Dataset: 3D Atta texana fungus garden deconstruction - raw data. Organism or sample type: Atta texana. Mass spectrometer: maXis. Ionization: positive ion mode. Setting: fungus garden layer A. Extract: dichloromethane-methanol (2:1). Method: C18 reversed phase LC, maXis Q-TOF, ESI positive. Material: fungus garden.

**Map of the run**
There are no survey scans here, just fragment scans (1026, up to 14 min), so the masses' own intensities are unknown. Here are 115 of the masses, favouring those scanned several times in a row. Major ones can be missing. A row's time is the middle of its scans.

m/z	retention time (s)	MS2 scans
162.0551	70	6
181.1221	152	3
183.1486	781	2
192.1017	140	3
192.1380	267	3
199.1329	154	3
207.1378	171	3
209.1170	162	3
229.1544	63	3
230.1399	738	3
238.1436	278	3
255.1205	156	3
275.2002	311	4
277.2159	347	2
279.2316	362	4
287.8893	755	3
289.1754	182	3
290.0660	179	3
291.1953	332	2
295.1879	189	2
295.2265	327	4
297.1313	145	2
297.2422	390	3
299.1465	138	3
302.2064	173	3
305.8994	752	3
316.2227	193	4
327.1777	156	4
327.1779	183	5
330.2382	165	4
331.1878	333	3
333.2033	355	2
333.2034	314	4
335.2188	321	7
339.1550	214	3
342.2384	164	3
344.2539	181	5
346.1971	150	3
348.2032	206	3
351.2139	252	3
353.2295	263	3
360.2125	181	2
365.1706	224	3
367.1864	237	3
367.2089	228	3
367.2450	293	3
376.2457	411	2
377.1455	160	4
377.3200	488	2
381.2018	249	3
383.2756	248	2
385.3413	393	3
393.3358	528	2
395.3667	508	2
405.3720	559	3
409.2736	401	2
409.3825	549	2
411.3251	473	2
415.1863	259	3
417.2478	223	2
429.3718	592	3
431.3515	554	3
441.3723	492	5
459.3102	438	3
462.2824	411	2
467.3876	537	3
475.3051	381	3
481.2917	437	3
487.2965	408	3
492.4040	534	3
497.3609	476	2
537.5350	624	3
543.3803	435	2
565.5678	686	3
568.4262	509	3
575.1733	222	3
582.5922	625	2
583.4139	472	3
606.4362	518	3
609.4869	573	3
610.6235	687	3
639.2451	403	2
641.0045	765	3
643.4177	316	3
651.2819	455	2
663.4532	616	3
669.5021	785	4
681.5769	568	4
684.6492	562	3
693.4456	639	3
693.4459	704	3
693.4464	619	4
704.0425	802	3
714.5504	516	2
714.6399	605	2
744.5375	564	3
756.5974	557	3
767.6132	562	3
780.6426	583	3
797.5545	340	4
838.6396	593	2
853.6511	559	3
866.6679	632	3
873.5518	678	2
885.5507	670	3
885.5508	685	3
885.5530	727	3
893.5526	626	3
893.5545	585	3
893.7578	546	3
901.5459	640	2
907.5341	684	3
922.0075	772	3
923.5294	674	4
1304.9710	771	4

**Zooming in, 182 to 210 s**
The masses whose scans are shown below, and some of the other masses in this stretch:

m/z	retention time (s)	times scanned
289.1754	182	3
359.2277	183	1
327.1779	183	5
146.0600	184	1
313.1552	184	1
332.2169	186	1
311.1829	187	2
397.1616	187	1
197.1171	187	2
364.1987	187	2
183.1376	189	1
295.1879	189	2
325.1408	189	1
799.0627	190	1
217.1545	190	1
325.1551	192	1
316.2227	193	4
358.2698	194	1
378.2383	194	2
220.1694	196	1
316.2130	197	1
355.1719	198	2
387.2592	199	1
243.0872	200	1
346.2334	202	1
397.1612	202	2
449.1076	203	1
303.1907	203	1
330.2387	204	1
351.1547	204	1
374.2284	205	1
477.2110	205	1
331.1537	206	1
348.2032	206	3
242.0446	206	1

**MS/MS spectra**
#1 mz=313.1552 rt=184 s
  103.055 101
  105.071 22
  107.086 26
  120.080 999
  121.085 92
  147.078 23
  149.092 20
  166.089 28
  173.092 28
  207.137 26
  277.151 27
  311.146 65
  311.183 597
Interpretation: Low-mass fragments fit 120.080 C8H10N+, 103.055 C8H7+. Possible markers: 120.080 (phenylalanine immonium).

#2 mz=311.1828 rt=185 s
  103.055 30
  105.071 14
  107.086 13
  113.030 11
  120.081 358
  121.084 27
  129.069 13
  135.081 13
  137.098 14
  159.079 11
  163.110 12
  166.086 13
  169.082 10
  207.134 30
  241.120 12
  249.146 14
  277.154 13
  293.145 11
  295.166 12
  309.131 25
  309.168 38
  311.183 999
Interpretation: Low-mass fragments fit 120.081 C8H10N+, 103.055 C8H7+. Possible markers: 120.081 (phenylalanine immonium).

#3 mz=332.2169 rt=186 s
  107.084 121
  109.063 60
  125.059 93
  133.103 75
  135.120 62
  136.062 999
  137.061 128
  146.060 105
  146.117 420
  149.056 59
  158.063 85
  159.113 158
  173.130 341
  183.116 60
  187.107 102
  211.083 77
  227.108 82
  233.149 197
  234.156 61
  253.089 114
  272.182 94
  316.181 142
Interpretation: Ion formula probably C15H30N3O5+. This scan alone may not settle the call.

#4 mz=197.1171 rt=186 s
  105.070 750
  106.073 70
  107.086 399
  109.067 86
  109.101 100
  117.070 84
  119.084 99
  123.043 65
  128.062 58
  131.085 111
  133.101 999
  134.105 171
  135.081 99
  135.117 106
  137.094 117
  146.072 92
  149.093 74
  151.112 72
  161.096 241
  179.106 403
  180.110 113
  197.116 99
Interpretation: [M+H]+ of C11H16O3, probably Loliolide, CC1(C)CC(O)CC2(C)OC(=O)C=C12. Confidence 0.86.
Peaks: 197.116: C11H17O3+ (precursor); 179.106: C11H15O2+ loss of H2O; 161.096: C11H13O+ loss of 2 H2O; 151.112: C10H15O+ loss of CH2O2; 135.117: C10H15+ loss of CH2O3; 131.085: C10H11+; 123.043: C7H7O2+ loss of C4H10O; 117.070: C9H9+; 109.101: C8H13+ loss of C3H4O3; 107.086: C8H11+ loss of C3H6O3; 105.070: C8H9+ loss of C3H8O3
Structure candidates for C11H16O3 [M+H]+, most likely first: Loliolide, CC1(C)CC(O)CC2(C)OC(=O)C=C12: 0.86; other: 0.14

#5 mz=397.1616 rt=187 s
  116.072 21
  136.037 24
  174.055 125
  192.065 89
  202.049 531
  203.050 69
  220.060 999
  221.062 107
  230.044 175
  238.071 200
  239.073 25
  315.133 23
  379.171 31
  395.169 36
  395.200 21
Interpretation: Ion formula probably C18H25N2O8+. Confidence 0.60.
Peaks: 238.071: C11H12NO5+; 220.060: C11H10NO4+; 202.049: C11H8NO3+; 192.065: C10H10NO3+; 174.055: C10H8NO2+

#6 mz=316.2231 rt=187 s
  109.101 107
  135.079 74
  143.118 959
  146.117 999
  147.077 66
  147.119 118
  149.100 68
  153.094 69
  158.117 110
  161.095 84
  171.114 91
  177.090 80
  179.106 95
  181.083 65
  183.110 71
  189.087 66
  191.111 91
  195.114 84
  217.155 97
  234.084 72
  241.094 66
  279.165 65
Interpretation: Low-mass fragments fit 143.118 C7H15N2O+, 109.101 C8H13+. Formula candidates: C15H30N3O4+ 0.28.

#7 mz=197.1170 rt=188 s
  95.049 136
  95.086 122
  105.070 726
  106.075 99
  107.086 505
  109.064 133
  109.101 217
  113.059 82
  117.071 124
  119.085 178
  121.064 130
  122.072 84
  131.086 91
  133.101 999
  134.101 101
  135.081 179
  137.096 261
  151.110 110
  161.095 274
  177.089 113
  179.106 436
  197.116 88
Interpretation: [M+H]+ of C11H16O3, probably Loliolide, CC1(C)CC(O)CC2(C)OC(=O)C=C12. Confidence 0.85.
Peaks: 197.116: C11H17O3+ (precursor); 179.106: C11H15O2+ loss of H2O; 137.096: C9H13O+ loss of C2H4O2; 135.081: C9H11O+ loss of C2H6O2; 131.086: C10H11+; 121.064: C8H9O+ loss of C3H8O2; 119.085: C9H11+ loss of C2H6O3; 109.101: C8H13+ loss of C3H4O3; 109.064: C7H9O+ loss of C4H8O2; 107.086: C8H11+ loss of C3H6O3; 105.070: C8H9+ loss of C3H8O3; 95.086: C7H11+; 95.049: C6H7O+
Structure candidates for C11H16O3 [M+H]+, most likely first: Loliolide, CC1(C)CC(O)CC2(C)OC(=O)C=C12: 0.85; other: 0.15

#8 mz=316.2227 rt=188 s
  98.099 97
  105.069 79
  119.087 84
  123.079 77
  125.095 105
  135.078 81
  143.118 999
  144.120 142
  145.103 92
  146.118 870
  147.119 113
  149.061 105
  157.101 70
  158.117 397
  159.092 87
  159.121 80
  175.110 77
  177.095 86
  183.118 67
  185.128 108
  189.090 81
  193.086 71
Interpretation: Low-mass fragments fit 146.118 C7H16NO2+, 143.118 C7H15N2O+, 105.069 C8H9+. Formula candidates: C15H30N3O4+ 0.34.

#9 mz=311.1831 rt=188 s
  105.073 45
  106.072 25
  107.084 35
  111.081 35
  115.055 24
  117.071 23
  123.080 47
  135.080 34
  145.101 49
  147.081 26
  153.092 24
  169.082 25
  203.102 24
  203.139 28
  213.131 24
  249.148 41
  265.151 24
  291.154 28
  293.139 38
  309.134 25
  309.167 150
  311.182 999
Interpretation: Ion formula probably C15H28NaO5+. The call may need more than this one scan.

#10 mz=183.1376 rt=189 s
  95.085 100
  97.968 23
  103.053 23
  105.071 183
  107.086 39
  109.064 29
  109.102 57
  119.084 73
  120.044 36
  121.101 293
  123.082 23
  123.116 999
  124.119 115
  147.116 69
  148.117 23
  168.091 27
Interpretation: Likely formula C11H18O2 ([M+H]+, ion C11H19O2+). Confidence 0.92.
Peaks: 147.116: C11H15+ loss of 2 H2O; 123.116: C9H15+ loss of C2H4O2; 121.101: C9H13+ loss of C2H6O2; 109.102: C8H13+ loss of C3H6O2; 95.085: C7H11+ loss of C4H8O2

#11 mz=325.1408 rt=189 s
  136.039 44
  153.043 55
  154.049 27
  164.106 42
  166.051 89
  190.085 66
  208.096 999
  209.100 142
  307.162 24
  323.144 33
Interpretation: Ion formula probably C15H21N2O6+. Confidence 0.77.
Peaks: 208.096: C11H14NO3+; 190.085: C11H12NO2+; 136.039: C7H6NO2+
Structure candidates for C15H20N2O6 [M+H]+, most likely first: CC(NC(=O)C(Nc1cc(C(=O)O)ccc1O)C(C)C)C(=O)O (in silico): 0.17; other: 0.83

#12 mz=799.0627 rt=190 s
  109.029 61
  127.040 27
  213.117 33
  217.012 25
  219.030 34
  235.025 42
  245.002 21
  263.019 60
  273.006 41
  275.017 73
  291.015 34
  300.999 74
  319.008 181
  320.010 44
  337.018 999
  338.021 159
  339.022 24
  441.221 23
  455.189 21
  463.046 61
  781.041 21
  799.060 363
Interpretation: Likely formula C34H22O23 ([M+H]+, ion C34H23O23+). Confidence 0.83. Class: Tannins.
Peaks: 799.060: C34H23O23+ (precursor); 337.018: C14H9O10+; 275.017: C13H7O7+; 263.019: C12H7O7+; 109.029: C6H5O2+

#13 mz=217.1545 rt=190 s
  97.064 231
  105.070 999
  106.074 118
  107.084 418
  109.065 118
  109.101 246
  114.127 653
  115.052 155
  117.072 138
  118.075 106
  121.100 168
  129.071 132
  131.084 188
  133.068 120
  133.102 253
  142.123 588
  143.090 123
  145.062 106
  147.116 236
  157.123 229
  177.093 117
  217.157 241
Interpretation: Ion formula probably C10H21N2O3+. This scan alone may not settle the call. Confidence 0.71.
Peaks: 217.157: C10H21N2O3+ (precursor); 157.123: C9H17O2+ loss of CH4N2O; 142.123: C8H16NO+ loss of C2H5NO2; 121.100: C9H13+; 114.127: C7H16N+; 109.101: C8H13+; 109.065: C7H9O+; 105.070: C8H9+; 97.064: C6H9O+

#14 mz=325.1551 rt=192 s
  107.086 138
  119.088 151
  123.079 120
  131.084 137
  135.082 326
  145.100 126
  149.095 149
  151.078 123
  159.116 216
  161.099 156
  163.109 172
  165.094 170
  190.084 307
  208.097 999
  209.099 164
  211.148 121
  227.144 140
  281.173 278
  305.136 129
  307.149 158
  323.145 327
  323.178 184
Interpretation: Low-mass fragments fit 107.086 C8H11+.

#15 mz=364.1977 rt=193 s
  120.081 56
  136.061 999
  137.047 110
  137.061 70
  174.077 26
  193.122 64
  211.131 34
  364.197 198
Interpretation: Low-mass fragments fit 120.081 C8H10N+.

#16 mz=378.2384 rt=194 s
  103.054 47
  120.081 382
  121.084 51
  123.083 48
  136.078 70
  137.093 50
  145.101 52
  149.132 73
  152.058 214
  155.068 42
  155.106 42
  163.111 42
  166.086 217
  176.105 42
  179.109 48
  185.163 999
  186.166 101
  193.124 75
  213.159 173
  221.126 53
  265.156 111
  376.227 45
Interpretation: Likely formula C20H31N3O4 ([M+H]+, ion C20H32N3O4+).

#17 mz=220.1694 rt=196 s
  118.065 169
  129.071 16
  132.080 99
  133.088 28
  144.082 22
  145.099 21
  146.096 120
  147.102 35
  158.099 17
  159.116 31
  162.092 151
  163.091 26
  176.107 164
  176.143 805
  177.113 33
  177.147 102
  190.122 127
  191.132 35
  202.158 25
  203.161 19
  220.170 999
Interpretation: Likely formula C14H21NO ([M+H]+, ion C14H22NO+). Confidence 0.95.
Peaks: 220.170: C14H22NO+ (precursor); 190.122: C12H16NO+ loss of C2H6; 176.143: C12H18N+ loss of C2H4O; 176.107: C11H14NO+ loss of C3H8; 162.092: C10H12NO+ loss of C4H10; 146.096: C10H12N+ loss of C4H10O; 132.080: C9H10N+ loss of C5H12O; 118.065: C8H8N+
Structure candidates for C14H21NO [M+H]+, most likely first: 4-(4-butylphenyl)morpholine, CCCCc1ccc(N2CCOCC2)cc1: 0.14; 4-[4-(2-methylpropyl)phenyl]morpholine, CC(C)Cc1ccc(N2CCOCC2)cc1: 0.05; 4-[3-(2-methylpropyl)phenyl]morpholine, CC(C)Cc1cccc(N2CCOCC2)c1: 0.04; other: 0.77

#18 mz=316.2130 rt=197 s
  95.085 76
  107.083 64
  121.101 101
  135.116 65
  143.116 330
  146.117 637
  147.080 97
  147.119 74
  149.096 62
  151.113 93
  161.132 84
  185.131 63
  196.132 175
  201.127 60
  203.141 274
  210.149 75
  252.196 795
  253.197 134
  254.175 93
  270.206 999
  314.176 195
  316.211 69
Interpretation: Neutral losses: CH2O2 + H2O to 252.196. Low-mass fragments fit 135.116 C10H15+, 121.101 C9H13+, 95.085 C7H11+. Formula candidates: C16H30NO5+ 0.29.

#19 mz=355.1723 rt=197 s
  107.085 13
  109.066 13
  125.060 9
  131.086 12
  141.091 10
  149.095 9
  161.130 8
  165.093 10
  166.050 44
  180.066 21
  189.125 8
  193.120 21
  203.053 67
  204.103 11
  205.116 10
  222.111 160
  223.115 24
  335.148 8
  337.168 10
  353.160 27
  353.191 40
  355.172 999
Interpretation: Ion formula probably C16H28NaO7+.

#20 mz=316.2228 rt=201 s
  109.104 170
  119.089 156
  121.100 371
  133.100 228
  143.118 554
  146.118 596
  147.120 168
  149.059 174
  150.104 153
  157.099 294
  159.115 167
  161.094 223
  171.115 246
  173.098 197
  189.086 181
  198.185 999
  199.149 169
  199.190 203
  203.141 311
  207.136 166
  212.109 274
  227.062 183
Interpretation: Low-mass fragments fit 146.118 C7H16NO2+, 143.118 C7H15N2O+. Formula candidates: C15H30N3O4+ 0.08.

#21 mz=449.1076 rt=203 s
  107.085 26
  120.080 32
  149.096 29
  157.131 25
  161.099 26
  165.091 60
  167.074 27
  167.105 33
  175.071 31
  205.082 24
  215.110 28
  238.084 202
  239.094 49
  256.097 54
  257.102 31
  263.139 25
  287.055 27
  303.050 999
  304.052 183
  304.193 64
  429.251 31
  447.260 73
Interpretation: Composition C21H21O11+; not identified further. Confidence 0.99. Class: Flavonoids.
Peaks: 303.050: C15H11O7+; 238.084: C12H14O5+•; 165.091: C10H13O2+

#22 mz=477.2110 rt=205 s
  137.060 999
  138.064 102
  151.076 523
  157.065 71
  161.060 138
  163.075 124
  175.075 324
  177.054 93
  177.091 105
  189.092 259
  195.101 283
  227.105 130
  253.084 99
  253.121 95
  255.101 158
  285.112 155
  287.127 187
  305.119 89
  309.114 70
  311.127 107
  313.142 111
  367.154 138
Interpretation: Likely formula C25H32O9 ([M+H]+, ion C25H33O9+). Confidence 0.94.
Peaks: 367.154: C22H23O5+; 313.142: C19H21O4+; 311.127: C19H19O4+; 287.127: C17H19O4+; 285.112: C17H17O4+; 255.101: C16H15O3+; 227.105: C15H15O2+; 195.101: C11H15O3+; 189.092: C12H13O2+; 177.091: C11H13O2+; 177.054: C10H9O3+; 175.075: C11H11O2+; 163.075: C10H11O2+; 161.060: C10H9O2+; 157.065: C11H9O+; 137.060: C8H9O2+

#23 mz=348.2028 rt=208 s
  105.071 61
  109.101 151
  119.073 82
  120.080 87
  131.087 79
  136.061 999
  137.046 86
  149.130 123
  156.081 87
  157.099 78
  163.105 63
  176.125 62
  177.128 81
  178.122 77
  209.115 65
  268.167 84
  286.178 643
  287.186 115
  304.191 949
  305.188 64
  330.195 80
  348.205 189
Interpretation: Likely formula C17H25N5O3 ([M+H]+, ion C17H26N5O3+). This scan alone may not settle the call. Confidence 0.73.
Peaks: 348.205: C17H26N5O3+ (precursor); 287.186: C16H23N4O+ loss of CH3NO2; 286.178: C16H22N4O+•; 178.122: C11H16NO+; 177.128: C12H17O+; 156.081: C11H10N+; 137.046: C5H5N4O+; 136.061: C5H6N5+; 120.080: C8H10N+; 109.101: C8H13+
Structure candidates for C17H25N5O3 [M+H]+, most likely first: O=C(O)CCCCCCCCCCC(=O)Nc1ncnc2nc[nH]c12 (in silico): 0.11; other: 0.89

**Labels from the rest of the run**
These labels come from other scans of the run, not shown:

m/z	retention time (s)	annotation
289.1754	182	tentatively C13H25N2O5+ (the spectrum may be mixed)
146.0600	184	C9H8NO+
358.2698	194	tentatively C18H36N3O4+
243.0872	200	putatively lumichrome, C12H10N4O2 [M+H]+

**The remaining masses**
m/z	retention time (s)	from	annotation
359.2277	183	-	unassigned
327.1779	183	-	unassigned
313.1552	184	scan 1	unassigned
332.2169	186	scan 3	tentatively C15H30N3O5+
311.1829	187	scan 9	tentatively C15H28NaO5+
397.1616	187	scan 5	tentatively C18H25N2O8+
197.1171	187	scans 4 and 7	likely Loliolide, C11H16O3 [M+H]+
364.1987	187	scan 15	unassigned
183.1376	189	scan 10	probably C11H18O2 [M+H]+
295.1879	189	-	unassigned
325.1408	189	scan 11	tentatively C15H21N2O6+
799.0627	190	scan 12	probably C34H22O23 [M+H]+
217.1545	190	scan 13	tentatively C10H21N2O3+
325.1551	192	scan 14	unassigned
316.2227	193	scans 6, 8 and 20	unassigned
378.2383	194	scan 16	probably C20H31N3O4 [M+H]+
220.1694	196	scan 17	probably C14H21NO [M+H]+
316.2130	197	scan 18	unassigned
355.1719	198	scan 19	tentatively C16H28NaO7+
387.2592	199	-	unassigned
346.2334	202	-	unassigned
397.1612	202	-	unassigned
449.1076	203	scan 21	C21H21O11+
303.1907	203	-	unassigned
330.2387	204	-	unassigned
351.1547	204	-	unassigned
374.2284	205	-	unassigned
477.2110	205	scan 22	probably C25H32O9 [M+H]+
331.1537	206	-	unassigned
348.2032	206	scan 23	probably C17H25N5O3 [M+H]+
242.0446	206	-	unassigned